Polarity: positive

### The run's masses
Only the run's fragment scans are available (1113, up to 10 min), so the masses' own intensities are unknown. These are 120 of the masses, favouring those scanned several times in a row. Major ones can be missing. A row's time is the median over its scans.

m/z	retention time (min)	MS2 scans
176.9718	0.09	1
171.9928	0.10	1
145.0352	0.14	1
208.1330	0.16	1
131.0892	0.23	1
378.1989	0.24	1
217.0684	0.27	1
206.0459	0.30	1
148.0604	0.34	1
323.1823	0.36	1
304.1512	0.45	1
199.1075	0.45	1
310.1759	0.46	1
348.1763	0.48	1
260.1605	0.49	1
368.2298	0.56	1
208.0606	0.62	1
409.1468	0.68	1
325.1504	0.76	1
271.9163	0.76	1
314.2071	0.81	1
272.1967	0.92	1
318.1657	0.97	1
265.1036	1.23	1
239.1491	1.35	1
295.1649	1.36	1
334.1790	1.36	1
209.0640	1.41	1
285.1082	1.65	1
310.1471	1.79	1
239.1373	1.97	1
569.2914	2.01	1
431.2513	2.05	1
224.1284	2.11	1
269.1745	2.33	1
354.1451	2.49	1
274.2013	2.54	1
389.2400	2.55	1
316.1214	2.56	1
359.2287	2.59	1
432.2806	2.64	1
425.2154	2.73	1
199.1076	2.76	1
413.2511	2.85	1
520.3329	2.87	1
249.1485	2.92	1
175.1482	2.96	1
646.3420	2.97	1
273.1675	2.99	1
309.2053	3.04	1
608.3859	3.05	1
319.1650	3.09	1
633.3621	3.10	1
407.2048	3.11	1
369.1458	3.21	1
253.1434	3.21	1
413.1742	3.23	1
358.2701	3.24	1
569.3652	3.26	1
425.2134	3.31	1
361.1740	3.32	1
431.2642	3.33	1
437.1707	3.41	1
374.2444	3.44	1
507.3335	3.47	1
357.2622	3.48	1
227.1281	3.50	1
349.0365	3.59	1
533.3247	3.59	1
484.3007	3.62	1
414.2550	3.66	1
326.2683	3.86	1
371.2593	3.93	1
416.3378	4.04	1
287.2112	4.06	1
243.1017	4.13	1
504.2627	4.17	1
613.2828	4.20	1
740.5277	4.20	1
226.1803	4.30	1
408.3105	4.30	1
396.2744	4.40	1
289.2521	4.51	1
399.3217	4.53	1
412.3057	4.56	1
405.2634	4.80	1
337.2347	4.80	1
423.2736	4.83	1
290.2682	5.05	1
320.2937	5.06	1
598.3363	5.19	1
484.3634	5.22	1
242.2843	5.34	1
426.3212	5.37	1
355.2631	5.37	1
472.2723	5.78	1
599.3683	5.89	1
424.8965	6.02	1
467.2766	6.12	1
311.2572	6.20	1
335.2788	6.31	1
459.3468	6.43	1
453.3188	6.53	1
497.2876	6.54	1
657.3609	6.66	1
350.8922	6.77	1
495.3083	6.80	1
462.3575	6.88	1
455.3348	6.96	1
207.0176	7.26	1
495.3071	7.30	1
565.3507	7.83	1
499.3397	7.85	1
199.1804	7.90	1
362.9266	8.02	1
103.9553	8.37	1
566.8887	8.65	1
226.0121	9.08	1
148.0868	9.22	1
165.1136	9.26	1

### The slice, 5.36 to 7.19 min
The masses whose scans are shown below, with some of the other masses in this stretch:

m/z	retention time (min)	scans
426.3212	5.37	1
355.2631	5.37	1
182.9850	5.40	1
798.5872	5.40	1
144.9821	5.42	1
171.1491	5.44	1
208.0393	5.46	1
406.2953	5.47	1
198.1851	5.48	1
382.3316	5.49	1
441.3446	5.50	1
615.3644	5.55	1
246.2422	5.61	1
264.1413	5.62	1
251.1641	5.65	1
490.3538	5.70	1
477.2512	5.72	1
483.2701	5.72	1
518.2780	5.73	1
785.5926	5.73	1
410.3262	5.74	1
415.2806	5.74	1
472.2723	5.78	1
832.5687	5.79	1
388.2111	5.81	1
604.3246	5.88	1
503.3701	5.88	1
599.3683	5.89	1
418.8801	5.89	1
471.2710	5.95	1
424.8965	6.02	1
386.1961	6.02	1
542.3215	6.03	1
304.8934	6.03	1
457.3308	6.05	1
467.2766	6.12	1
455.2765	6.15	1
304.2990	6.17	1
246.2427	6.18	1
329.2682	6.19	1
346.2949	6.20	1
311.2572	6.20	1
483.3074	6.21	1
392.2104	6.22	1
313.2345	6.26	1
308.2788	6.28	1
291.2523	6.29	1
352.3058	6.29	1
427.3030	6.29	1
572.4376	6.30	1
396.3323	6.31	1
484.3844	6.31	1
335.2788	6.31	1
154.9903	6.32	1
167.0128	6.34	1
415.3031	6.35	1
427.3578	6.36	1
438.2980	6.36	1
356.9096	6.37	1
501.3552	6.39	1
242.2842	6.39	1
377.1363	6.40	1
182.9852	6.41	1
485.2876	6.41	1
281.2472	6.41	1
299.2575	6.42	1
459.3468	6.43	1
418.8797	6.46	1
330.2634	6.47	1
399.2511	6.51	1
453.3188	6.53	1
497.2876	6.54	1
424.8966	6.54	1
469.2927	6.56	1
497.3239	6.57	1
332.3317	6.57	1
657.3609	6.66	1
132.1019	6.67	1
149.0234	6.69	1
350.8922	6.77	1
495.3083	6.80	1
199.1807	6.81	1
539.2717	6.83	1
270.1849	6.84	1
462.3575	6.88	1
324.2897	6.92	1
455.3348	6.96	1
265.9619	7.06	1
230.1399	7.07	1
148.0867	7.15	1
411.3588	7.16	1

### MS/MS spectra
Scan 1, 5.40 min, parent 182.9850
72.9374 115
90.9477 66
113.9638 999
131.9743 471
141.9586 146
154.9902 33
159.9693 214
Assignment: Reads as inorganic or metal-containing ion.

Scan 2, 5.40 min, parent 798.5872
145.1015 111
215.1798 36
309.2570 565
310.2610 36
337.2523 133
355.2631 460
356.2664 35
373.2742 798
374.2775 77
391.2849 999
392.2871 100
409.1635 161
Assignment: [2M+NH4]+ of C24H38O4; probably 12-Ketolithocholic acid, CC(CCC(=O)O)C1CCC2C3CCC4CC(O)CCC4(C)C3CC(=O)C12C or a near isomer. Class: Steroids and steroid derivatives. Another ion of the same compound would help confirm this.
Peaks: 409.1635 = C24H25O6+; 391.2849 = C24H39O4+; 373.2742 = C24H37O3+; 355.2631 = C24H35O2+; 337.2523 = C24H33O+; 309.2570 = C23H33+; 145.1015 = C11H13+

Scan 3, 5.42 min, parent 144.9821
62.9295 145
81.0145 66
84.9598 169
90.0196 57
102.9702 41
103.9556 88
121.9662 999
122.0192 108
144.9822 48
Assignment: Reads as inorganic or metal-containing ion.

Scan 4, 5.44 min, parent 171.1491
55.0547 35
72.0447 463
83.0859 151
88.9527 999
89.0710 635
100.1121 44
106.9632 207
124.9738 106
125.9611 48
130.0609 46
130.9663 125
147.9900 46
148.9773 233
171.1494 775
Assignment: Ion C9H19N2O+, likely [M+H]+ of C9H18N2O; structure open.

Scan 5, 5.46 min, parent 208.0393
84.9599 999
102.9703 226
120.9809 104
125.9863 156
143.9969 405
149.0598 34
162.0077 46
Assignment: Reads as calcium adduct ion (CaC7H10N3O2+).

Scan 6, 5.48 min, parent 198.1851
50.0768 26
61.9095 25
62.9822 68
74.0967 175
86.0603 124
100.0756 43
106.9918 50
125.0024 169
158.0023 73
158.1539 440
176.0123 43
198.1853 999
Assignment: Composition C12H24NO+; not identified further.
Peaks: 198.1853 = precursor; 158.1539 = C9H20NO+; 100.0756 = C5H10NO+; 86.0603 = C4H8NO+; 74.0967 = C4H12N+

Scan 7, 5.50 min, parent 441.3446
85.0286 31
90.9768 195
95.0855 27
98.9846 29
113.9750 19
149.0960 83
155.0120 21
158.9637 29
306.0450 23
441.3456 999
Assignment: Composition C26H46N2NaO2+; not identified further. Another ion of the same compound would help confirm this.

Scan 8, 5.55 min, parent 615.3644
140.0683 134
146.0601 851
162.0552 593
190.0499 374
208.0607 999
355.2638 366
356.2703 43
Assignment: Tentative composition C34H51N2O8+. Class: Steroids and steroid derivatives.
Peaks: 355.2638 = C24H35O2+; 208.0607 = C10H10NO4+; 190.0499 = C10H8NO3+; 162.0552 = C9H8NO2+; 146.0601 = C9H8NO+

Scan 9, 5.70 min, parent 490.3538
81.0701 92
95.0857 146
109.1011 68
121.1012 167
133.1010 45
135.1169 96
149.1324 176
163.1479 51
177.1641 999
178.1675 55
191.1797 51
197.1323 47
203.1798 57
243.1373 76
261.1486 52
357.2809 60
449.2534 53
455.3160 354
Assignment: Ion C29H48NO5+, likely [M+NH4]+ of C29H44O5; structure open.
Peaks: 455.3160 = C29H43O4+; 261.1486 = C16H21O3+; 243.1373 = C16H19O2+; 203.1798 = C15H23+; 197.1323 = C15H17+; 191.1797 = C14H23+; 177.1641 = C13H21+; 163.1479 = C12H19+; 149.1324 = C11H17+; 135.1169 = C10H15+; 133.1010 = C10H13+; 121.1012 = C9H13+; 109.1011 = C8H13+; 95.0857 = C7H11+; 81.0701 = C6H9+

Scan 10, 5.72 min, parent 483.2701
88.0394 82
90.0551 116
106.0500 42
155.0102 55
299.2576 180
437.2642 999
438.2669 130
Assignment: Formula only (level 4): C24H38N2O8, [M+H]+.
Peaks: 437.2642 = C23H37N2O6+; 299.2576 = C18H35O3+; 106.0500 = C3H8NO3+; 90.0551 = C3H8NO2+; 88.0394 = C3H6NO2+

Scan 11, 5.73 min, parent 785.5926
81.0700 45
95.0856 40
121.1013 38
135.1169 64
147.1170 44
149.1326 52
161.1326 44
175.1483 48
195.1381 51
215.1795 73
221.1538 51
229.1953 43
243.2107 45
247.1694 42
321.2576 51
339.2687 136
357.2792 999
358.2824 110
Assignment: Composition C48H81O8+; not identified further. Class: Steroids and steroid derivatives.
Peaks: 357.2792 = C24H37O2+; 339.2687 = C24H35O+; 321.2576 = C24H33+; 247.1694 = C16H23O2+; 243.2107 = C18H27+; 229.1953 = C17H25+; 221.1538 = C14H21O2+; 215.1795 = C16H23+; 195.1381 = C12H19O2+; 175.1483 = C13H19+; 161.1326 = C12H17+; 149.1326 = C11H17+; 147.1170 = C11H15+; 135.1169 = C10H15+; 95.0856 = C7H11+; 81.0700 = C6H9+

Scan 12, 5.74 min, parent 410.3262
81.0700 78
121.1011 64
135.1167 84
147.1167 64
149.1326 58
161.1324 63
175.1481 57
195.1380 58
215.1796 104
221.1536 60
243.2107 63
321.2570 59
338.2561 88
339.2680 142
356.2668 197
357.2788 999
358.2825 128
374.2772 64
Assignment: [M+NH4]+, C24H40O4, CC(CCC(=O)O)C1CCC2C3CCC4CC(O)CCC4(C)C3CC(O)C12C, Deoxycholic acid [level 2] Ambiguous: ChenoDeoxyCholic acid (CC(CCC(=O)O)C1CCC2C3C(O)CC4CC(O)CCC4(C)C3CCC12C) fits too.
Peaks: 357.2788 = C24H37O2+; 339.2680 = C24H35O+; 321.2570 = C24H33+; 221.1536 = C14H21O2+; 215.1796 = C16H23+; 195.1380 = C12H19O2+; 175.1481 = C13H19+; 161.1324 = C12H17+; 149.1326 = C11H17+; 147.1167 = C11H15+; 135.1167 = C10H15+; 121.1011 = C9H13+; 81.0700 = C6H9+

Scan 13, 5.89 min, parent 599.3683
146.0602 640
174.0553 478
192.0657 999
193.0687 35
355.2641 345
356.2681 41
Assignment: Ion C34H51N2O7+, likely [M+NH4]+ of C34H47NO7; structure open. Class: Steroids and steroid derivatives.
Chance of each structure for C34H47NO7 [M+NH4]+: 0.15 CC(CCC(=O)O)C1CCC2C3C(O)CC4CC(OC(=O)CC5C(=O)Nc6ccccc65)CCC4(C)C3CC(O)C12C (in silico); 0.85 none of these
Peaks: 355.2641 = C24H35O2+; 192.0657 = C10H10NO3+; 174.0553 = C10H8NO2+; 146.0602 = C9H8NO+

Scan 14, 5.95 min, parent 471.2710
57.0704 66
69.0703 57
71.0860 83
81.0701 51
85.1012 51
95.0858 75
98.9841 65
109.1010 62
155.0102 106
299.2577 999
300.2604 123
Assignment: Lipid LPG 15:0 (C21H43O9P, [M+H]+); chains and positions are not fixed.
Peaks: 299.2577 = C18H35O3+; 155.0102 = C3H8O5P+; 109.1010 = C8H13+; 98.9841 = H4O4P+; 95.0858 = C7H11+; 85.1012 = C6H13+; 81.0701 = C6H9+; 71.0860 = C5H11+; 69.0703 = C5H9+; 57.0704 = C4H9+

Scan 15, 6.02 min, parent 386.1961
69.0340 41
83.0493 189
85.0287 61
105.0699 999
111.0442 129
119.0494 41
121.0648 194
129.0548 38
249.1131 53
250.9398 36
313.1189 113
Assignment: Tentative composition C22H28NO5+.
Peaks: 249.1131 = C14H17O4+; 121.0648 = C8H9O+; 119.0494 = C8H7O+; 111.0442 = C6H7O2+; 105.0699 = C8H9+; 85.0287 = C4H5O2+; 83.0493 = C5H7O+; 69.0340 = C4H5O+

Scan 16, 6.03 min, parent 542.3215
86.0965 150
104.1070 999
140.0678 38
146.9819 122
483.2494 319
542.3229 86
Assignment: Ion C26H50NNaO7P+, likely [M+Na]+ of C26H50NO7P; structure open. Class: Glycerophospholipids.
Peaks: 542.3229 = precursor; 483.2494 = C23H41NaO7P+; 146.9819 = C2H5NaO4P+; 104.1070 = C5H14NO+; 86.0965 = C5H12N+

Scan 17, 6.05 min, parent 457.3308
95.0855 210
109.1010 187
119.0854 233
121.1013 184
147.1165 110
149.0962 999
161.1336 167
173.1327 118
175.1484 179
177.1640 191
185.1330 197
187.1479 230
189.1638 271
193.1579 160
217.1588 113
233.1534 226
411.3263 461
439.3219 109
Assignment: Ion C29H45O4+, likely [M+H]+ of C29H44O4; structure open.
Chance of each structure for C29H44O4 [M+H]+: 0.10 30-Norhederagenin, C=C1CCC2(C(=O)O)CCC3(C)C(=CCC4C5(C)CCC(O)C(C)(CO)C5CCC43C)C2C1; 0.04 CC(C)=CCCC1=C2C(CC3(C)C2CC(O)C2C4(C)CCC(O)C(C)C4CCC23C)OC1=O; 0.86 none of these
Peaks: 439.3219 = C29H43O3+; 411.3263 = C28H43O2+; 233.1534 = C15H21O2+; 217.1588 = C15H21O+; 193.1579 = C13H21O+; 189.1638 = C14H21+; 187.1479 = C14H19+; 185.1330 = C14H17+; 177.1640 = C13H21+; 175.1484 = C13H19+; 173.1327 = C13H17+; 161.1336 = C12H17+; 149.0962 = C10H13O+; 147.1165 = C11H15+; 121.1013 = C9H13+; 119.0854 = C9H11+; 109.1010 = C8H13+; 95.0855 = C7H11+

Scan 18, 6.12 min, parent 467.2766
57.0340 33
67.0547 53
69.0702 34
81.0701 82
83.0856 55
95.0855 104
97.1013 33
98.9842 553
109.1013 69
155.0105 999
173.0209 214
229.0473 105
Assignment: Composition C22H44O8P+; not identified further.
Peaks: 229.0473 = C6H14O7P+; 173.0209 = C3H10O6P+; 155.0105 = C3H8O5P+; 109.1013 = C8H13+; 98.9842 = H4O4P+; 95.0855 = C7H11+; 83.0856 = C6H11+; 81.0701 = C6H9+; 67.0547 = C5H7+

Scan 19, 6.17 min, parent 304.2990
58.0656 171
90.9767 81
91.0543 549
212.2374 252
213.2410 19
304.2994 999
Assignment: Benzododecinium, CCCCCCCCCCCC[N+](C)(C)Cc1ccccc1 or a close isomer (C21H38N, [M]+). Class: Benzene and substituted derivatives.
Peaks: 304.2994 = precursor; 212.2374 = C14H30N+; 91.0543 = C7H7+; 58.0656 = C3H8N+

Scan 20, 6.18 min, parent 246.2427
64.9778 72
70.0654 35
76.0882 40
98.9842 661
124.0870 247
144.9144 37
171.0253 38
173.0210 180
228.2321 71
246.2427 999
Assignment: Tentative composition C14H32NO2+. This scan alone may not settle the call.

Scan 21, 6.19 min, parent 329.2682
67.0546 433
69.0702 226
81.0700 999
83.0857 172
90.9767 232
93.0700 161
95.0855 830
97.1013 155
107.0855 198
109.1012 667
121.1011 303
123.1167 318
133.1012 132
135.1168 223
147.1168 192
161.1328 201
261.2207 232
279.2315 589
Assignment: Ion C19H37O4+, likely [M+H]+ of C19H36O4; structure open.
Peaks: 279.2315 = C18H31O2+; 261.2207 = C18H29O+; 161.1328 = C12H17+; 147.1168 = C11H15+; 135.1168 = C10H15+; 133.1012 = C10H13+; 123.1167 = C9H15+; 121.1011 = C9H13+; 109.1012 = C8H13+; 107.0855 = C8H11+; 97.1013 = C7H13+; 95.0855 = C7H11+; 93.0700 = C7H9+; 83.0857 = C6H11+; 81.0700 = C6H9+; 69.0702 = C5H9+; 67.0546 = C5H7+

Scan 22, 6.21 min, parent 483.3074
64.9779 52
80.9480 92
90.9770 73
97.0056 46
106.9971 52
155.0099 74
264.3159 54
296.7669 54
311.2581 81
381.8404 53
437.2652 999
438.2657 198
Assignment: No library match. Candidate ion formulas, none certain: C23H48O8P+, score 0.40. Precursor loses C2H6O to 437.2652.

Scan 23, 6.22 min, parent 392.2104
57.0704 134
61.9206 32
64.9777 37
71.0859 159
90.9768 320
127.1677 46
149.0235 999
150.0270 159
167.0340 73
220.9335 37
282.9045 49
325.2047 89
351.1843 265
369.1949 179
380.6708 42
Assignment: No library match. Formula: undetermined. Fragments with one fitting formula: 71.0859 C5H11+, 57.0704 C4H9+.

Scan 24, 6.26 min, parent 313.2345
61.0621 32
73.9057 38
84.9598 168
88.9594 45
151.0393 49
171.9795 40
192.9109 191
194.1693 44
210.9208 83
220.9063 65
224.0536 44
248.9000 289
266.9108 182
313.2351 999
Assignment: Composition C16H34NaO4+; not identified further. Another ion of the same compound would help confirm this.

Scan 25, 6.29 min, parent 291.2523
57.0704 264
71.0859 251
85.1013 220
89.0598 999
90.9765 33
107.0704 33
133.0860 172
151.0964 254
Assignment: [M+H]+ of C16H34O4; probably 2-[2-(2-decoxyethoxy)ethoxy]ethanol, CCCCCCCCCCOCCOCCOCCO or a near isomer. Class: Organooxygen compounds.
Peaks: 151.0964 = C6H15O4+; 85.1013 = C6H13+; 71.0859 = C5H11+; 57.0704 = C4H9+

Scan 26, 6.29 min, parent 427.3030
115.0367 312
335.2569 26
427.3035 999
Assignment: Composition C22H44NaO6+; not identified further.
Peaks: 427.3035 = precursor; 115.0367 = C3H8NaO3+

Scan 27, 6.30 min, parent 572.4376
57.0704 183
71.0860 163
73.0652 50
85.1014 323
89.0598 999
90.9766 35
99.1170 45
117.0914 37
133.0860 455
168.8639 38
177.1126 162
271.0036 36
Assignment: [M+NH4]+ of C28H58O10; a weak lead is CCCCCCCCCCOCCOCCOCCOCCOCCOCCOCCOCCOCCO or something close to it. Class: Organooxygen compounds.
Peaks: 177.1126 = C8H17O4+; 133.0860 = C6H13O3+; 99.1170 = C7H15+; 89.0598 = C4H9O2+; 85.1014 = C6H13+; 73.0652 = C4H9O+; 71.0860 = C5H11+; 57.0704 = C4H9+

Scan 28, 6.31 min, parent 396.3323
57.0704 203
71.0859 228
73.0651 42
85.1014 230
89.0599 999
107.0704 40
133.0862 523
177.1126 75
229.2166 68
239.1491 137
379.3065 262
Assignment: [M+NH4]+ of C20H42O6; a weak lead is 2-[2-[2-[2-(2-decoxyethoxy)ethoxy]ethoxy]ethoxy]ethanol, CCCCCCCCCCOCCOCCOCCOCCOCCO or something close to it. Class: Organooxygen compounds.
Peaks: 379.3065 = C20H43O6+; 239.1491 = C10H23O6+; 177.1126 = C8H17O4+; 133.0862 = C6H13O3+; 107.0704 = C4H11O3+; 89.0599 = C4H9O2+; 85.1014 = C6H13+; 73.0651 = C4H9O+; 71.0859 = C5H11+; 57.0704 = C4H9+

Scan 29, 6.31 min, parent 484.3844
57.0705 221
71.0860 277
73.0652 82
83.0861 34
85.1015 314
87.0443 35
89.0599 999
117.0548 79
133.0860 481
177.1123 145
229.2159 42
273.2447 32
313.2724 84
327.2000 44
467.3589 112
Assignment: [M+NH4]+ of C24H50O8; a weak lead is CCCCCCCCCCOCCOCCOCCOCCOCCOCCOCCO or something close to it. Class: Organooxygen compounds.
Peaks: 467.3589 = C24H51O8+; 327.2000 = C14H31O8+; 229.2159 = C14H29O2+; 177.1123 = C8H17O4+; 133.0860 = C6H13O3+; 117.0548 = C5H9O3+; 89.0599 = C4H9O2+; 85.1015 = C6H13+; 73.0652 = C4H9O+; 71.0860 = C5H11+; 57.0705 = C4H9+

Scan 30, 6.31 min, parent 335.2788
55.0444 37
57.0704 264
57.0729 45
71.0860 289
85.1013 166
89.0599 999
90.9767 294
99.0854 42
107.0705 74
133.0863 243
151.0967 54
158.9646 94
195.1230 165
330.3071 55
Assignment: [M+H]+ of C18H38O5; a weak lead is 2-[2-[2-(2-decoxyethoxy)ethoxy]ethoxy]ethanol, CCCCCCCCCCOCCOCCOCCOCCO or something close to it. Class: Organooxygen compounds.
Peaks: 195.1230 = C8H19O5+; 151.0967 = C6H15O4+; 107.0705 = C4H11O3+; 85.1013 = C6H13+; 71.0860 = C5H11+; 57.0704 = C4H9+

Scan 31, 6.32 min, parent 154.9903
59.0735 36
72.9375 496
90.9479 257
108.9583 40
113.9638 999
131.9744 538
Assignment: Reads as inorganic or metal-containing ion.

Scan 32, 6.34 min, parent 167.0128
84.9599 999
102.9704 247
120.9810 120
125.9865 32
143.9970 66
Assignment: Reads as inorganic or metal-containing ion.

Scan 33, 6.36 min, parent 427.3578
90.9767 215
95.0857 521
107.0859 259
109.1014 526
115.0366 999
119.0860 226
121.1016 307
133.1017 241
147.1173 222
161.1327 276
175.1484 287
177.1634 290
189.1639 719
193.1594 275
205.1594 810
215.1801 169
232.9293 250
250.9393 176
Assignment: Tentative composition C29H47O2+. Another ion of the same compound would help confirm this.
Peaks: 215.1801 = C16H23+; 205.1594 = C14H21O+; 193.1594 = C13H21O+; 189.1639 = C14H21+; 177.1634 = C13H21+; 175.1484 = C13H19+; 161.1327 = C12H17+; 147.1173 = C11H15+; 133.1017 = C10H13+; 121.1016 = C9H13+; 119.0860 = C9H11+; 109.1014 = C8H13+; 107.0859 = C8H11+; 95.0857 = C7H11+

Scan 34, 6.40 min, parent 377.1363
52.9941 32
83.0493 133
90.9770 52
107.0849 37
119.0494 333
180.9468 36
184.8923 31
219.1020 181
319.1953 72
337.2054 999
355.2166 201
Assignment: Composition C21H22NaO5+; not identified further. Another ion of the same compound would help confirm this. Some main peaks are unassigned, so the spectrum may be mixed.

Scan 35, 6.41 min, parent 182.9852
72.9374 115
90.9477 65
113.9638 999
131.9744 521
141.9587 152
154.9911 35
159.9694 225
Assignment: Reads as inorganic or metal-containing ion.

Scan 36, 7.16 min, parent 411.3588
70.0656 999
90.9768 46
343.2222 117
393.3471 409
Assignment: Tentative composition C24H47N2O3+.
Peaks: 393.3471 = C24H45N2O2+; 70.0656 = C4H8N+

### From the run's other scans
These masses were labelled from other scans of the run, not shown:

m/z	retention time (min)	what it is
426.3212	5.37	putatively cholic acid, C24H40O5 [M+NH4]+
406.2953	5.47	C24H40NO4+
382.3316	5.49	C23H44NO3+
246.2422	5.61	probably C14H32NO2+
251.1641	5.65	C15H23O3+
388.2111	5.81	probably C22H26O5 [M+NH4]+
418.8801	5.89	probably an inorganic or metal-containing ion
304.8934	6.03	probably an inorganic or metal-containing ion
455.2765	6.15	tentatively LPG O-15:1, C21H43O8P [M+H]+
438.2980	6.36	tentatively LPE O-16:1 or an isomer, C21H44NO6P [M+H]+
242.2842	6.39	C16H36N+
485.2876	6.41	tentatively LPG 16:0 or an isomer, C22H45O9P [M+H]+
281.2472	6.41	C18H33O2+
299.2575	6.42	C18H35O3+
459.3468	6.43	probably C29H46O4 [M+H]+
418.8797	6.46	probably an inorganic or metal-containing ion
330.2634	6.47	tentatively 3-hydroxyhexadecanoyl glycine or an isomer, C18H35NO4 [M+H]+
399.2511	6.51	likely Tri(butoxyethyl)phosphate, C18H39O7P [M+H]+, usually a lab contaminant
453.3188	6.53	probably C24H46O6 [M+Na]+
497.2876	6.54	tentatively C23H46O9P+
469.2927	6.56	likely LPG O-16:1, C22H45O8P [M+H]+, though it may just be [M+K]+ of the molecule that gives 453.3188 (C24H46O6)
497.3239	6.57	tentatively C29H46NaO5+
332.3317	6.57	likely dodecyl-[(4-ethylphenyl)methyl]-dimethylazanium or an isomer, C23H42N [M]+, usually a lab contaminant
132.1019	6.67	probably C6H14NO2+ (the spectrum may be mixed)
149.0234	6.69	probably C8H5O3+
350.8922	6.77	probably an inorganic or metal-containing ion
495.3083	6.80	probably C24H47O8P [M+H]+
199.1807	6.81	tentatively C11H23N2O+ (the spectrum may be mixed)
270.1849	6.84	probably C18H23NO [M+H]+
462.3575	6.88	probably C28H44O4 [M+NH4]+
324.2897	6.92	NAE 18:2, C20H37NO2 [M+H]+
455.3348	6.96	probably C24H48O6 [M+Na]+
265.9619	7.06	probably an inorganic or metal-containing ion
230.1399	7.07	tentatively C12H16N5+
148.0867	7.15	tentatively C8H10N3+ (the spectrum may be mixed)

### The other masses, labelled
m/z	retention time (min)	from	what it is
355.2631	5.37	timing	probably [M+H-2H2O]+ of the molecule that gives 798.5872 (likely 12-Ketolithocholic acid or an isomer)
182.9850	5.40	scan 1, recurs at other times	probably an inorganic or metal-containing ion (perhaps background, or a peak's tail)
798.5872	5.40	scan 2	likely 12-Ketolithocholic acid or an isomer, C24H38O4 [2M+NH4]+
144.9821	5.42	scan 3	probably an inorganic or metal-containing ion
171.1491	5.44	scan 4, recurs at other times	probably C9H18N2O [M+H]+ (perhaps background, or a peak's tail)
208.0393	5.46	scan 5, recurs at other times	probably a calcium adduct ion (perhaps background, or a peak's tail)
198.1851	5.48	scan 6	C12H24NO+
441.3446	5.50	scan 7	probably C26H46N2NaO2+
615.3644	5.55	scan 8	tentatively C34H51N2O8+
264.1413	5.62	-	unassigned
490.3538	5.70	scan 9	probably C29H44O5 [M+NH4]+
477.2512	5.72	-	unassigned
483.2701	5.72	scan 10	probably C24H38N2O8 [M+H]+
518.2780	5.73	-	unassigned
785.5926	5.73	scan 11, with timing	probably [2M+H]+ of the molecule that gives 410.3262 (putatively Deoxycholic acid or an isomer)
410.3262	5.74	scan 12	putatively Deoxycholic acid or an isomer, C24H40O4 [M+NH4]+
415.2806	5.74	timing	probably [M+Na]+ of the molecule that gives 410.3262 (putatively Deoxycholic acid or an isomer)
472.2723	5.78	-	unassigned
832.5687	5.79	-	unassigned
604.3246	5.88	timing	probably [M+Na]+ of the molecule that gives 599.3683 (C34H47NO7)
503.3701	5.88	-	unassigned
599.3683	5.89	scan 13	probably C34H47NO7 [M+NH4]+
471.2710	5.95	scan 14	LPG 15:0, C21H43O9P [M+H]+
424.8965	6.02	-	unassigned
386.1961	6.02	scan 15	tentatively C22H28NO5+
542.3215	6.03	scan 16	probably C26H50NO7P [M+Na]+
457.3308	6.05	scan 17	probably C29H44O4 [M+H]+
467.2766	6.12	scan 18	C22H44O8P+
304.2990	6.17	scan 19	Benzododecinium or an isomer, C21H38N [M]+, usually a lab contaminant
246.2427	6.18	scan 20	tentatively C14H32NO2+
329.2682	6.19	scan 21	probably C19H36O4 [M+H]+
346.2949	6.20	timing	probably [M+NH4]+ of the molecule that gives 329.2682 (C19H36O4)
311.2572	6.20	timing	probably [M+H-H2O]+ of the molecule that gives 329.2682 (C19H36O4)
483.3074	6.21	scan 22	unassigned
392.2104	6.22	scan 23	unassigned
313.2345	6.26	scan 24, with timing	probably [M+Na]+ of the molecule that gives 291.2523 (likely 2-[2-(2-decoxyethoxy)ethoxy]ethanol or an isomer), usually a lab contaminant
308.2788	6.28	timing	probably [M+NH4]+ of the molecule that gives 291.2523 (likely 2-[2-(2-decoxyethoxy)ethoxy]ethanol or an isomer), usually a lab contaminant
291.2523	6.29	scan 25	likely 2-[2-(2-decoxyethoxy)ethoxy]ethanol or an isomer, C16H34O4 [M+H]+, usually a lab contaminant
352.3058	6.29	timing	probably [M+NH4]+ of the molecule that gives 335.2788 (C18H38O5), usually a lab contaminant
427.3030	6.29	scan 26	C22H44NaO6+
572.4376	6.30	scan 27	tentatively CCCCCCCCCCOCCOCCOCCOCCOCCOCCOCCOCCOCCO or an isomer, C28H58O10 [M+NH4]+, usually a lab contaminant
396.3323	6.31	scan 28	tentatively 2-[2-[2-[2-(2-decoxyethoxy)ethoxy]ethoxy]ethoxy]ethanol or an isomer, C20H42O6 [M+NH4]+, usually a lab contaminant
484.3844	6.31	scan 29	tentatively CCCCCCCCCCOCCOCCOCCOCCOCCOCCOCCO or an isomer, C24H50O8 [M+NH4]+, usually a lab contaminant
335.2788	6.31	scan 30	tentatively 2-[2-[2-(2-decoxyethoxy)ethoxy]ethoxy]ethanol or an isomer, C18H38O5 [M+H]+, usually a lab contaminant
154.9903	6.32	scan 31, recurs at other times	probably an inorganic or metal-containing ion (perhaps background, or a peak's tail)
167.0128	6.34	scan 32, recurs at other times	probably an inorganic or metal-containing ion (perhaps background, or a peak's tail)
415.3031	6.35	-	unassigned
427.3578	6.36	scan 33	tentatively C29H47O2+
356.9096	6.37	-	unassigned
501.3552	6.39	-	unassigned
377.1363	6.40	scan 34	probably C21H22NaO5+ (the spectrum may be mixed)
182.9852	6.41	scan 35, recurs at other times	probably an inorganic or metal-containing ion (perhaps background, or a peak's tail)
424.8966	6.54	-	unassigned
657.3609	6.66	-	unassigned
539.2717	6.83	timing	probably [M+2Na-H]+ of the molecule that gives 495.3083 (C24H47O8P)
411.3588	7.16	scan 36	tentatively C24H47N2O3+

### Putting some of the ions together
- At 5.40 min, 2 masses probably come from one molecule, likely 12-Ketolithocholic acid or an isomer (C24H38O4): 798.5872 [2M+NH4]+ and 355.2631 [M+H-2H2O]+.
- At 5.74 min, 3 masses probably come from one molecule, putatively Deoxycholic acid or an isomer (C24H40O4): 410.3262 [M+NH4]+, 415.2806 [M+Na]+ and 785.5926 [2M+H]+.
- At 5.89 min, 2 masses probably come from one molecule, C34H47NO7: 599.3683 [M+NH4]+ and 604.3246 [M+Na]+.
- At 6.19 min, 3 masses probably come from one molecule, C19H36O4: 329.2682 [M+H]+, 346.2949 [M+NH4]+ and 311.2572 [M+H-H2O]+.
- At 6.29 min, 3 masses probably come from one molecule, likely 2-[2-(2-decoxyethoxy)ethoxy]ethanol or an isomer (C16H34O4), usually a lab contaminant: 291.2523 [M+H]+, 313.2345 [M+Na]+ and 308.2788 [M+NH4]+.
- At 6.31 min, 2 masses probably come from one molecule, tentatively 2-[2-[2-(2-decoxyethoxy)ethoxy]ethoxy]ethanol or an isomer (C18H38O5), usually a lab contaminant: 335.2788 [M+H]+ and 352.3058 [M+NH4]+.
- At 6.80 min, 2 masses probably come from one molecule, C24H47O8P: 495.3083 [M+H]+ and 539.2717 [M+2Na-H]+.